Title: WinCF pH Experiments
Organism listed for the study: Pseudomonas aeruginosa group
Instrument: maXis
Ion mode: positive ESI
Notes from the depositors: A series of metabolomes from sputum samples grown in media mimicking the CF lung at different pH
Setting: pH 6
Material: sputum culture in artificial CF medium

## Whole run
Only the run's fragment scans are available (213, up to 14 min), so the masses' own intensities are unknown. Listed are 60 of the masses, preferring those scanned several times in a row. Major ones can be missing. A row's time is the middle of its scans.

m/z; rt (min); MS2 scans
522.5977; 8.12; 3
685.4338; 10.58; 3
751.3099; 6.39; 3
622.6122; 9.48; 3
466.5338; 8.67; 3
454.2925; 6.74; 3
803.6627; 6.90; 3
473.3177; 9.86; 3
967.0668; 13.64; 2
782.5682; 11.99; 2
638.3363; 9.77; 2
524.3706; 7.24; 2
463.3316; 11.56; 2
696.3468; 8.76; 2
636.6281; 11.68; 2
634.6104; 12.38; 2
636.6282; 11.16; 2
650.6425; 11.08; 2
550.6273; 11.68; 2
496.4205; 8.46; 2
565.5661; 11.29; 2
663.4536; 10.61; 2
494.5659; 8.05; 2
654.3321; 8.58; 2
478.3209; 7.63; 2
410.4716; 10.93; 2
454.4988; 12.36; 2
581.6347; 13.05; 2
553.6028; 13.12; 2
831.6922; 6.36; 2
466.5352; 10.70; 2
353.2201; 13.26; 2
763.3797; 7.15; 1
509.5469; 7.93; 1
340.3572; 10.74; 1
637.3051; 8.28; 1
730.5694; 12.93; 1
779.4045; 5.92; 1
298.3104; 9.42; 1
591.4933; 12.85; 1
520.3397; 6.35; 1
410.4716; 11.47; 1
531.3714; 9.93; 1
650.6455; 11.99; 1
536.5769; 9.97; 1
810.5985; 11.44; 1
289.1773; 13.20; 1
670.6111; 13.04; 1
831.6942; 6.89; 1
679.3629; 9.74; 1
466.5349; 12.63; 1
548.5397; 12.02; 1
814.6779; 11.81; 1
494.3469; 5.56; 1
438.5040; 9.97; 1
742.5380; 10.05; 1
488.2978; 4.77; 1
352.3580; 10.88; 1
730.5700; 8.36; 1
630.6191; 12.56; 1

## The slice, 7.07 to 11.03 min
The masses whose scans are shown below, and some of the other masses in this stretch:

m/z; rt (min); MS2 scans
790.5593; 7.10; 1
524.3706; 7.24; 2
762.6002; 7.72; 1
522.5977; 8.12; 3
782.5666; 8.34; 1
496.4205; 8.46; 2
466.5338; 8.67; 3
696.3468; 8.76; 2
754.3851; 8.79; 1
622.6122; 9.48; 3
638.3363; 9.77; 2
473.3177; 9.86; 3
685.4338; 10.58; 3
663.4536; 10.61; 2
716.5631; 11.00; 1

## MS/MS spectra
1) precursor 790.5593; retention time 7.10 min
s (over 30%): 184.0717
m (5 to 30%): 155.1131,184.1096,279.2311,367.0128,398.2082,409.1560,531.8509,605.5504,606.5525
Composition C42H81NO10P+; not identified further. Likely class: Glycerophospholipids.
Peaks: 605.5504 C39H73O4+ loss of C3H8NO6P; 398.2082 C20H33NO5P+; 279.2311 C18H31O2+; 184.1096 C6H19NO3P+

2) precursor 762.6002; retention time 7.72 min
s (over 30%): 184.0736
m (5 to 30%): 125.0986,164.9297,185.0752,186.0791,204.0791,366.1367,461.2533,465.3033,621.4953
Level 3: PC 34:0 | C42H84NO8P | [M+H]+.
Peaks: 204.0791 C8H15NO3P+

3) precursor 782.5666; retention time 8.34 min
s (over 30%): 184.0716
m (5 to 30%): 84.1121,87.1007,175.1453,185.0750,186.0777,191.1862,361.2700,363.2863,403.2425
Composition C44H81NO8P+; not identified further. Likely class: Glycerophospholipids.

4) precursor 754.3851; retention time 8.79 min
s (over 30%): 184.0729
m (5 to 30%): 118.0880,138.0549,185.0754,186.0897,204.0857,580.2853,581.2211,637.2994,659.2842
Level 4: C40H48FN9O5 | [M+H]+.
Peaks: 659.2842 C37H36FN8O3+

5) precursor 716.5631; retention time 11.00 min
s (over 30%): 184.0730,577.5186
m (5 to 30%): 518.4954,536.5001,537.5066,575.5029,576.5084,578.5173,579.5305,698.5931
ether phosphatidylcholine; PC O-32:2; C40H78NO7P; [M+H]+.
Peaks: 579.5305 C37H71O4+ loss of C3H8NO3P; 577.5186 C37H69O4+ loss of C3H10NO3P; 576.5084 C33H71NO4P+ loss of C7H8O3; 575.5029 C37H67O4+; 536.5001 C34H66NO3+ loss of C6H13O4P; 518.4954 C34H64NO2+ loss of C6H15O5P

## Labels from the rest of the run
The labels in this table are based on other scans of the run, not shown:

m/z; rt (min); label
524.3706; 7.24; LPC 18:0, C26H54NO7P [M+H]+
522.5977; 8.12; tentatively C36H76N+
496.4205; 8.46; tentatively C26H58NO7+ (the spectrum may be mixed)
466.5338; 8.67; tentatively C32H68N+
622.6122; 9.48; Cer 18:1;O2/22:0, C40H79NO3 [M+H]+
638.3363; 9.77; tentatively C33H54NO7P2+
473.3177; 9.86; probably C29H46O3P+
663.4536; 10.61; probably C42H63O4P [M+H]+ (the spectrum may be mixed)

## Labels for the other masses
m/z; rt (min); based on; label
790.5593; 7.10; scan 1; C42H81NO10P+
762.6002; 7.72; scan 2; PC 34:0, C42H84NO8P [M+H]+
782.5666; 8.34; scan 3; C44H81NO8P+
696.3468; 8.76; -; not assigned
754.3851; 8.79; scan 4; probably C40H48FN9O5 [M+H]+
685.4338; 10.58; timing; probably [M+Na]+ of the molecule that gives 663.4536 (C42H63O4P)
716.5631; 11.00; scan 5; PC O-32:2, C40H78NO7P [M+H]+

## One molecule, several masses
- At 10.61 min, 2 masses probably come from one molecule, C42H63O4P: 663.4536 [M+H]+ and 685.4338 [M+Na]+.